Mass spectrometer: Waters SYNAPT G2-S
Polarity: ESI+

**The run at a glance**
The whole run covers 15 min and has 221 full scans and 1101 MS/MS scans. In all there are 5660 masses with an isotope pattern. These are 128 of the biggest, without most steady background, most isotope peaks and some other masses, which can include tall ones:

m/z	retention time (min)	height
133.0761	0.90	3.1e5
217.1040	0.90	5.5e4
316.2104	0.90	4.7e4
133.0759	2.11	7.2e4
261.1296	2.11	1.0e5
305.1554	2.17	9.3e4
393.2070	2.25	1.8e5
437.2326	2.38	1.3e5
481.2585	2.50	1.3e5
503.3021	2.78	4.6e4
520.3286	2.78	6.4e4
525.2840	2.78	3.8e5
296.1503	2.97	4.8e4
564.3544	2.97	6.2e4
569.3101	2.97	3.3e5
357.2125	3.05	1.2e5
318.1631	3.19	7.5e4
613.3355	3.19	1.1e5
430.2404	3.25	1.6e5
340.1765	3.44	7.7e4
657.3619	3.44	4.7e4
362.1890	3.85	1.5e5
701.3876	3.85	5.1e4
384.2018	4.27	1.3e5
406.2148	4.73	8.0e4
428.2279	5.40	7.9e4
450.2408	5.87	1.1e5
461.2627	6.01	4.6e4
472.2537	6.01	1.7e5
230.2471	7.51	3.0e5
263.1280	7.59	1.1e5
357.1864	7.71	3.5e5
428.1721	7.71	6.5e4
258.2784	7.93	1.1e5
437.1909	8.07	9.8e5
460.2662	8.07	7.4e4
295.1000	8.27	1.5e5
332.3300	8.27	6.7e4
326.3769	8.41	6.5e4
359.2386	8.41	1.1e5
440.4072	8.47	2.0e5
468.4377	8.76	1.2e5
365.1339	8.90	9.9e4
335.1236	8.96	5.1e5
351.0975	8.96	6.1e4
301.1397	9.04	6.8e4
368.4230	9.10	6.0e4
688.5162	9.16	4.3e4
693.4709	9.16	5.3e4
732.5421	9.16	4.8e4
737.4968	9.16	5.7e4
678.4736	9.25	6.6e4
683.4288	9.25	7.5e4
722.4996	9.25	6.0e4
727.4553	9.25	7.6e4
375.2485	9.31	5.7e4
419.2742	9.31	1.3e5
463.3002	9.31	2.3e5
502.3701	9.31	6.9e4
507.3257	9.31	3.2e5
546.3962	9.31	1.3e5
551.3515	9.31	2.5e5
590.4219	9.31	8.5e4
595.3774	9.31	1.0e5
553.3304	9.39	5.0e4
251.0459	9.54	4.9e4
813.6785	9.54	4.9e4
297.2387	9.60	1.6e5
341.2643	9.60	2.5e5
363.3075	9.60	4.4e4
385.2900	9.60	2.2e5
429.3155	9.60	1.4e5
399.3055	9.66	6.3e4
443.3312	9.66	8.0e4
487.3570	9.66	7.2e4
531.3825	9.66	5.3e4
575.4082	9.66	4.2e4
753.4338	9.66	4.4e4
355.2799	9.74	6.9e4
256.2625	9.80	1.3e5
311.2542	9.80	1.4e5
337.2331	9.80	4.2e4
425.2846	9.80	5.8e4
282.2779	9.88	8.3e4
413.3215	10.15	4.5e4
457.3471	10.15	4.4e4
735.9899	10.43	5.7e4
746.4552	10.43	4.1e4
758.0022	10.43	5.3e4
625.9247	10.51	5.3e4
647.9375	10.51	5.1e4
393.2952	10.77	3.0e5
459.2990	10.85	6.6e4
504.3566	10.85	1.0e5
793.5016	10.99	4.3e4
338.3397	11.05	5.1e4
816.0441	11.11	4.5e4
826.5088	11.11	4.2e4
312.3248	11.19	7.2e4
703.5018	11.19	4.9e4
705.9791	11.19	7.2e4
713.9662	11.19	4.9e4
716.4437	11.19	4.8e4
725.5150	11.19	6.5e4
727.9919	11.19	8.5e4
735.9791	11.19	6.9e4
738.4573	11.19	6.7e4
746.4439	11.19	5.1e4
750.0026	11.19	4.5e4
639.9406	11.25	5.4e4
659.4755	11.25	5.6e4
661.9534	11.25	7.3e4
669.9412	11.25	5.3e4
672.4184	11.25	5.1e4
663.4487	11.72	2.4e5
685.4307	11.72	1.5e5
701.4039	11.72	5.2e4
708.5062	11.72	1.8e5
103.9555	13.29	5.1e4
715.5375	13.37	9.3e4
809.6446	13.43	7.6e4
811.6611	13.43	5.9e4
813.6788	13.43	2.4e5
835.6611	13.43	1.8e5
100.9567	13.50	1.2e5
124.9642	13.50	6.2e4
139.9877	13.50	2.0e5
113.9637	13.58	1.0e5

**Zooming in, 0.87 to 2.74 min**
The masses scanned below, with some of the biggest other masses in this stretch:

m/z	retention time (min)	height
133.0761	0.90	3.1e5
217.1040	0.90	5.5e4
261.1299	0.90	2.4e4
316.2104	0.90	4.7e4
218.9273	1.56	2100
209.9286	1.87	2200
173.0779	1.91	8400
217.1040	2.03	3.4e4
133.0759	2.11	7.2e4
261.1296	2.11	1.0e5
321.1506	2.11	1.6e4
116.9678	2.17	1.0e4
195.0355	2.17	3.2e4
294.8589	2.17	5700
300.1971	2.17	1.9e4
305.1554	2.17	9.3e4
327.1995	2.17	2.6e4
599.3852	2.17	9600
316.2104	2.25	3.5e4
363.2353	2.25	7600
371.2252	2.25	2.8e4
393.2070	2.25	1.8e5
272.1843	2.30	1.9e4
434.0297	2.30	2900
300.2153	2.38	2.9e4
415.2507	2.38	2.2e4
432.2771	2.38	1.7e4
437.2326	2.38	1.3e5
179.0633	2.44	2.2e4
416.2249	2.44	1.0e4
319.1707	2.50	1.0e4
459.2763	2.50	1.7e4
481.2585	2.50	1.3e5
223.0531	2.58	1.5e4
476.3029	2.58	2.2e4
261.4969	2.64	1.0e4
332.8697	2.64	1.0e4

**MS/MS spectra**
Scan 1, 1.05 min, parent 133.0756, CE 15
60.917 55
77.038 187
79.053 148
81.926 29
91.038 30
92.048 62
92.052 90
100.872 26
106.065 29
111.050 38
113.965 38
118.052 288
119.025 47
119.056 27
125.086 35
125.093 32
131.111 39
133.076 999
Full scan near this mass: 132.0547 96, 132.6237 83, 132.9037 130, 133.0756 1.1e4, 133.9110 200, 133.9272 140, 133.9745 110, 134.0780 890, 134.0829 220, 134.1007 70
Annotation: Fragments: 79.053 C6H7+, 77.038 C6H5+. The ion is C8H9N2+.

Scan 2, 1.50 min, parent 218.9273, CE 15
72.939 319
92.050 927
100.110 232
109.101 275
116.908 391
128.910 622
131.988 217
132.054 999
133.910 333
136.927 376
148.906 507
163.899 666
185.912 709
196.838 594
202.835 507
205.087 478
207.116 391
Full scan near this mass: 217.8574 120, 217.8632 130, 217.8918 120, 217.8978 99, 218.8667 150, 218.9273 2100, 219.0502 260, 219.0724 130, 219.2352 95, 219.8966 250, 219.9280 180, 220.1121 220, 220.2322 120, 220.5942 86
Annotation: No annotation.

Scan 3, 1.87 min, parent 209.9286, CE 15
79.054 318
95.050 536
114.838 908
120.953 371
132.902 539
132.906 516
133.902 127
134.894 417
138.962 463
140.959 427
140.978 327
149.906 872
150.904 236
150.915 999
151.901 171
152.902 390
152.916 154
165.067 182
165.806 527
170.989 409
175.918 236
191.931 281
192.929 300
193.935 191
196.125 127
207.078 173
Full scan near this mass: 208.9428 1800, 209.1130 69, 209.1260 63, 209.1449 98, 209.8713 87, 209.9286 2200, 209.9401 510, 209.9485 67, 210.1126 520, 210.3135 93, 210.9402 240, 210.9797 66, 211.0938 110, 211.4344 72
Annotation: Unassigned. The spectrum may be mixed.

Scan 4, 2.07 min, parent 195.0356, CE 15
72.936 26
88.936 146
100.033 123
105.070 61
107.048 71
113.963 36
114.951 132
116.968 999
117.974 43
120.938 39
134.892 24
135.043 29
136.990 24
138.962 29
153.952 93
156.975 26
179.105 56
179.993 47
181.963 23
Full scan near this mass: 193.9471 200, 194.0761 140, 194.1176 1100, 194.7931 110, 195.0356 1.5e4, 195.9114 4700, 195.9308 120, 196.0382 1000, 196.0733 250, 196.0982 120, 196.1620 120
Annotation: Reads as inorganic or metal-containing ion.

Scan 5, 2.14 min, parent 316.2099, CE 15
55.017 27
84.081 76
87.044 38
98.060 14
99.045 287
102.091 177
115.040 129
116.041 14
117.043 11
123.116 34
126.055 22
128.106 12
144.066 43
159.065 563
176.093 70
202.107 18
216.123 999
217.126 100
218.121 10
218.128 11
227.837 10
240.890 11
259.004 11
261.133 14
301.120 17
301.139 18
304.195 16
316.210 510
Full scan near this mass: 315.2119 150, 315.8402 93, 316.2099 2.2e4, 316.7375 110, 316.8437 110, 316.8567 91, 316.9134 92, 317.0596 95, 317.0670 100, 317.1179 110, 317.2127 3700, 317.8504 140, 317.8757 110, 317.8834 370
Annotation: Fragments: 216.123 C10H18NO4+, 159.065 C7H11O4+, 102.091 C5H12NO+, 99.045 C5H7O2+. Tentatively COC(=O)CCC(=O)OCCN1C(C)(C)CC(O)CC1(C)C (C16H29NO5, [M+H]+).
Candidates for C16H29NO5 [M+H]+, with the chance of each:
  COC(=O)CCC(=O)OCCN1C(C)(C)CC(O)CC1(C)C, p=63%
  C=C(CC(=O)OC)OOCCN1C(C)(C)CC(O)CC1(C)C, p=6%
  COC(=O)CCC(=O)OCCN1C(C)(C)CCC(O)C1(C)C, p=3%
  not listed, p=28%

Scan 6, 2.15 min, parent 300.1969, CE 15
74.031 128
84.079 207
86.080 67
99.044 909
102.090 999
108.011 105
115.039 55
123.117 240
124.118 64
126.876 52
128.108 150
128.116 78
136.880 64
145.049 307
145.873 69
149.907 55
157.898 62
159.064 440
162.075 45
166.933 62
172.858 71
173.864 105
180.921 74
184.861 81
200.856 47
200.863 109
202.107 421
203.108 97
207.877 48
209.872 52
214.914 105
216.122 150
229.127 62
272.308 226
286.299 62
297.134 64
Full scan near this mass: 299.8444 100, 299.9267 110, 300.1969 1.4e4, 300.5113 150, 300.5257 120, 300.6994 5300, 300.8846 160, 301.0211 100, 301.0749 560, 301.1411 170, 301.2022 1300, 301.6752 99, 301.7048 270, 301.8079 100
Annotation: Reads as multiply charged ion. Another ion of the same compound would help confirm this.

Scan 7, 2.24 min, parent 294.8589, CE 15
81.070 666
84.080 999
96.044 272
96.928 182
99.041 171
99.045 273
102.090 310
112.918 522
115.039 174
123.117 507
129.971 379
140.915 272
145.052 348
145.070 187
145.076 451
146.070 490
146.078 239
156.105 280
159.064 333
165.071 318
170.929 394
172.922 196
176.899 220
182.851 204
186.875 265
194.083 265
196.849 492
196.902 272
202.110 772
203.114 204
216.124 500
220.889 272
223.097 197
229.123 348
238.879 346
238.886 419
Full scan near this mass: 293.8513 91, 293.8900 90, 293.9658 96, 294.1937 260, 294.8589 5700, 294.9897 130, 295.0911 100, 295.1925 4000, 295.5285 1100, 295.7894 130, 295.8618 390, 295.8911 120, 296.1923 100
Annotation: Unassigned. The spectrum may be mixed.

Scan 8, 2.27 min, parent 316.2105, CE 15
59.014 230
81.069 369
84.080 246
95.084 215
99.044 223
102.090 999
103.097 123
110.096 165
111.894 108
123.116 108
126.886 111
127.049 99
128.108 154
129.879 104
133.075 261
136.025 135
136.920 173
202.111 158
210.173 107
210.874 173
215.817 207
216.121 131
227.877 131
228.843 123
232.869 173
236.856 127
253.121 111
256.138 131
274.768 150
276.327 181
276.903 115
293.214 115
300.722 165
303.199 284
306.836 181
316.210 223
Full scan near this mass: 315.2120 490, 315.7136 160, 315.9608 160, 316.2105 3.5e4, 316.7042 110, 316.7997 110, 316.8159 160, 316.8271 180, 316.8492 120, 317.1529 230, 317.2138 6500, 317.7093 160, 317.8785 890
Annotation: Tentative composition C16H30NO5+. This scan alone may not settle the call. Some main peaks are unassigned, so the spectrum may be mixed.

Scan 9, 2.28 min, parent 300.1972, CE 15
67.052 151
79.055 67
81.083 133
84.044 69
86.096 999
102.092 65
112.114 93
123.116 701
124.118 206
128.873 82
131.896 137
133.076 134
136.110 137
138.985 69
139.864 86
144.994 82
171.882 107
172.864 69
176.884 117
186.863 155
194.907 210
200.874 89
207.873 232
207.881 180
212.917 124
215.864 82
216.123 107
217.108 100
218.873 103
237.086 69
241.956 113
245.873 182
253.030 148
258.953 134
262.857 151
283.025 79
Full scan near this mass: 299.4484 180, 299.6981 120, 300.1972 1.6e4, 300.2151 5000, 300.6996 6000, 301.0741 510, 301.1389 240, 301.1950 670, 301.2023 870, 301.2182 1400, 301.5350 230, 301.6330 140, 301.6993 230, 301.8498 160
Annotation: Reads as multiply charged ion. Another ion of the same compound would help confirm this.

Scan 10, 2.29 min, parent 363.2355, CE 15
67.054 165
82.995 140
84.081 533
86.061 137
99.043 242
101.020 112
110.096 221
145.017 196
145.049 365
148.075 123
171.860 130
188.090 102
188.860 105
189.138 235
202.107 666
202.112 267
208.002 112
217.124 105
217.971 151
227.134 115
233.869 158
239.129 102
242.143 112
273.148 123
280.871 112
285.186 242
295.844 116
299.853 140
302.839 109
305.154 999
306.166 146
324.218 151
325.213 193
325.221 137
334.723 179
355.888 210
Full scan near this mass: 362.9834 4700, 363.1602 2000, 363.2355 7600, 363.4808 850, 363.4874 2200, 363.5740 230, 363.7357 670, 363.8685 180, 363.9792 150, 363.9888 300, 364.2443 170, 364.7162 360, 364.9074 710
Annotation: No confident match or formula. The spectrum may be mixed.

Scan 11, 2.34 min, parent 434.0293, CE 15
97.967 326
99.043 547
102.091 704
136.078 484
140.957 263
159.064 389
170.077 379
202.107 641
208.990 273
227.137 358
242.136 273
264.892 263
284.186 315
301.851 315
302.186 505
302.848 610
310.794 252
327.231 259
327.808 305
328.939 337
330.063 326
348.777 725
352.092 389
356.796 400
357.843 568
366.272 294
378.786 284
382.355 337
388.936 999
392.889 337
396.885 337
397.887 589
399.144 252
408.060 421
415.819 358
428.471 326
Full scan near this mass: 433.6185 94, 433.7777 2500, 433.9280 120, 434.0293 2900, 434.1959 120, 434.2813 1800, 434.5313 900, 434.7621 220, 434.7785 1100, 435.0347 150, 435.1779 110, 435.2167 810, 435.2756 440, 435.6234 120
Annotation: Reads as multiply charged ion. Another ion of the same compound would help confirm this. The spectrum may be mixed.

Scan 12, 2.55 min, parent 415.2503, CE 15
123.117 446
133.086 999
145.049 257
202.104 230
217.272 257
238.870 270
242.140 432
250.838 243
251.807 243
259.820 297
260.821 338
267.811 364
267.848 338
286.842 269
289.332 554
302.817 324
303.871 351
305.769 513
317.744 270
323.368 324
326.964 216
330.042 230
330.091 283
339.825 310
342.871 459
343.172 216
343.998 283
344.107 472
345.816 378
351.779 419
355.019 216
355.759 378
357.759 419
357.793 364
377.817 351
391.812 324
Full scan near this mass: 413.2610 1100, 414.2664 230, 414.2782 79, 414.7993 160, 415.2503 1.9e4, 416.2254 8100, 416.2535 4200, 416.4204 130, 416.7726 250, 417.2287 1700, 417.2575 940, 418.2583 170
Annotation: The ion is C18H39O10+. This scan alone may not settle the call. Some main peaks are unassigned, so the spectrum may be mixed.

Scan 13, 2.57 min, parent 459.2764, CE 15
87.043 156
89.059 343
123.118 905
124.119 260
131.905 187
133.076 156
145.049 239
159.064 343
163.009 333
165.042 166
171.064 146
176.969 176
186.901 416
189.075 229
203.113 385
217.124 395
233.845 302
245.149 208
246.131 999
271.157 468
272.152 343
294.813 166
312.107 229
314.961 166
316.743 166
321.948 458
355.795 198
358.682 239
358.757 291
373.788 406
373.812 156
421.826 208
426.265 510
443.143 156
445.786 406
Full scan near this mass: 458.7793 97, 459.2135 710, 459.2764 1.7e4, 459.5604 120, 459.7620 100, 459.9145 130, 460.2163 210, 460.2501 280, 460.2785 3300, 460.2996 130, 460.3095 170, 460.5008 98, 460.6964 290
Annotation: Unknown.

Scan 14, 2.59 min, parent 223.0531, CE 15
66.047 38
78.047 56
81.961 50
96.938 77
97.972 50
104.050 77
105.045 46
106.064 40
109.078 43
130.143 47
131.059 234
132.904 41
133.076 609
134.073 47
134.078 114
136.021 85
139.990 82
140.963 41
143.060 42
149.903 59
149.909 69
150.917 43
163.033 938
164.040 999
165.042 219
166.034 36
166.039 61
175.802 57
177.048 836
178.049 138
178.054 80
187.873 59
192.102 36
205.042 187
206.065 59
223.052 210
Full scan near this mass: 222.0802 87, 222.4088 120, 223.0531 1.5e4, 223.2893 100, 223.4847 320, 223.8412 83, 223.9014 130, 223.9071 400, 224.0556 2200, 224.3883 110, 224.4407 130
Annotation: Peaks explained: 177.048 C9H9N2S+, 163.033 C8H7N2S+, 133.076 C8H9N2+. C10H11N2O2S+; most likely C10H10N2O2S as [M+H]+. No structure assigned.
Candidates for C10H10N2O2S [M+H]+, with the chance of each:
  2-[(4-methyl-1H-benzimidazol-2-yl)sulfanyl]acetic acid, Cc1cccc2[nH]c(SCC(=O)O)nc12, p=15%
  2-[(6-methyl-1H-benzimidazol-2-yl)sulfanyl]acetic acid, Cc1ccc2nc(SCC(=O)O)[nH]c2c1, p=6%
  2-(1H-benzimidazol-2-ylmethylsulfanyl)acetic acid, O=C(O)CSCc1nc2ccccc2[nH]1, p=4%
  not listed, p=75%

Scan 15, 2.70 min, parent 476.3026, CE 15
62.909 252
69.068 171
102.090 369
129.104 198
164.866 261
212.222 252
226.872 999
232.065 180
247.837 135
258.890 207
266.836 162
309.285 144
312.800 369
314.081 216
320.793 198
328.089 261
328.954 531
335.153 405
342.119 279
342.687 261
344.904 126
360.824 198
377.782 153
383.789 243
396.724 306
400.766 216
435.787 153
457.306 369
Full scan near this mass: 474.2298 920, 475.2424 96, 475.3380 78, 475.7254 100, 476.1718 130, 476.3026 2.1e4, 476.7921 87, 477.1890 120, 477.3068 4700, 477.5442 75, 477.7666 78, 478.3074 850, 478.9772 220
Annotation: Tentative composition C20H46NO11+. This scan alone may not settle the call. Some main peaks are unassigned, so the spectrum may be mixed.

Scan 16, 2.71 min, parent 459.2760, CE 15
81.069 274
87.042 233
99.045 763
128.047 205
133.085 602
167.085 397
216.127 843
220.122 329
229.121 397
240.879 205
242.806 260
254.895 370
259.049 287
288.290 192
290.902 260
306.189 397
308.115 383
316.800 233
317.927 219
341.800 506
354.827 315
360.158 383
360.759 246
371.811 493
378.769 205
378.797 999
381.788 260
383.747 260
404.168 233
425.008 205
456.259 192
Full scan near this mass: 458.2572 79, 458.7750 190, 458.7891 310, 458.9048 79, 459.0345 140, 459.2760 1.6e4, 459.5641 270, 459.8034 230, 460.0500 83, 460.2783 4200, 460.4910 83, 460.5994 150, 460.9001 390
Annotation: Tentative composition C20H43O11+. Possibly formed in the source. Some main peaks are unassigned, so the spectrum may be mixed.

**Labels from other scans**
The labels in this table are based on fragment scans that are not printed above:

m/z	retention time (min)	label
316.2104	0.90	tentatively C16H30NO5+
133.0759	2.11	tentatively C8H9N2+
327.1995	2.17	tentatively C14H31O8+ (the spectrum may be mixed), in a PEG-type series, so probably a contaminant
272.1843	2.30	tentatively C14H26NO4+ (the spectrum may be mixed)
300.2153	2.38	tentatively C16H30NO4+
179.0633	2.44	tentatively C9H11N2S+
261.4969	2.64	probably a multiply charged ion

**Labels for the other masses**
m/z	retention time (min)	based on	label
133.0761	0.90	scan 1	C8H9N2+
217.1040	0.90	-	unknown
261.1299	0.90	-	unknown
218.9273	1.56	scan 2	unknown
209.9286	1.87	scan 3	unknown
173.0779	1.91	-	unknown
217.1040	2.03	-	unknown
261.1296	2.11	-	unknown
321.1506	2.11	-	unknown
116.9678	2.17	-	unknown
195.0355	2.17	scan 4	probably an inorganic or metal-containing ion
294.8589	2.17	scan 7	unknown
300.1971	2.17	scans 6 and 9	probably a multiply charged ion
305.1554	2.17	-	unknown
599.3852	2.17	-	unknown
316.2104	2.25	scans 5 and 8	tentatively COC(=O)CCC(=O)OCCN1C(C)(C)CC(O)CC1(C)C, C16H29NO5 [M+H]+, usually a lab contaminant
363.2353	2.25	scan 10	unknown
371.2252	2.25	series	probably an ethoxylated polymer, in a series with steps of C2H4O
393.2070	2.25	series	probably an ethoxylated polymer, in a series with steps of C2H4O
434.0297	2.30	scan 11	probably a multiply charged ion
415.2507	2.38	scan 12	probably C18H39O10+ (the spectrum may be mixed), which with 437.2326 and 432.2771 fits [M+H]+ of C18H38O10, in a PEG-type series, so probably a contaminant
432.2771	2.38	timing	probably [M+NH4]+ of the molecule that gives 415.2507 (C18H38O10), in a PEG-type series, so probably a contaminant
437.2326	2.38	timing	probably [M+Na]+ of the molecule that gives 415.2507 (C18H38O10), in a PEG-type series, so probably a contaminant
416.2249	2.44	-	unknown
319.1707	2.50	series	probably an ethoxylated polymer, in a series with steps of C2H4O
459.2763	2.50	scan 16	tentatively C20H43O11+ (the spectrum may be mixed), in a PEG-type series, so probably a contaminant
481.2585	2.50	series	probably an ethoxylated polymer, in a series with steps of C2H4O
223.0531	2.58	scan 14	probably C10H10N2O2S [M+H]+
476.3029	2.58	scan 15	tentatively C20H46NO11+ (the spectrum may be mixed), in a PEG-type series, so probably a contaminant
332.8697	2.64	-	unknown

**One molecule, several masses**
- At 2.38 min, 3 masses probably come from one molecule, C18H38O10, in a PEG-type series, so probably a contaminant: 415.2507 [M+H]+, 437.2326 [M+Na]+ and 432.2771 [M+NH4]+.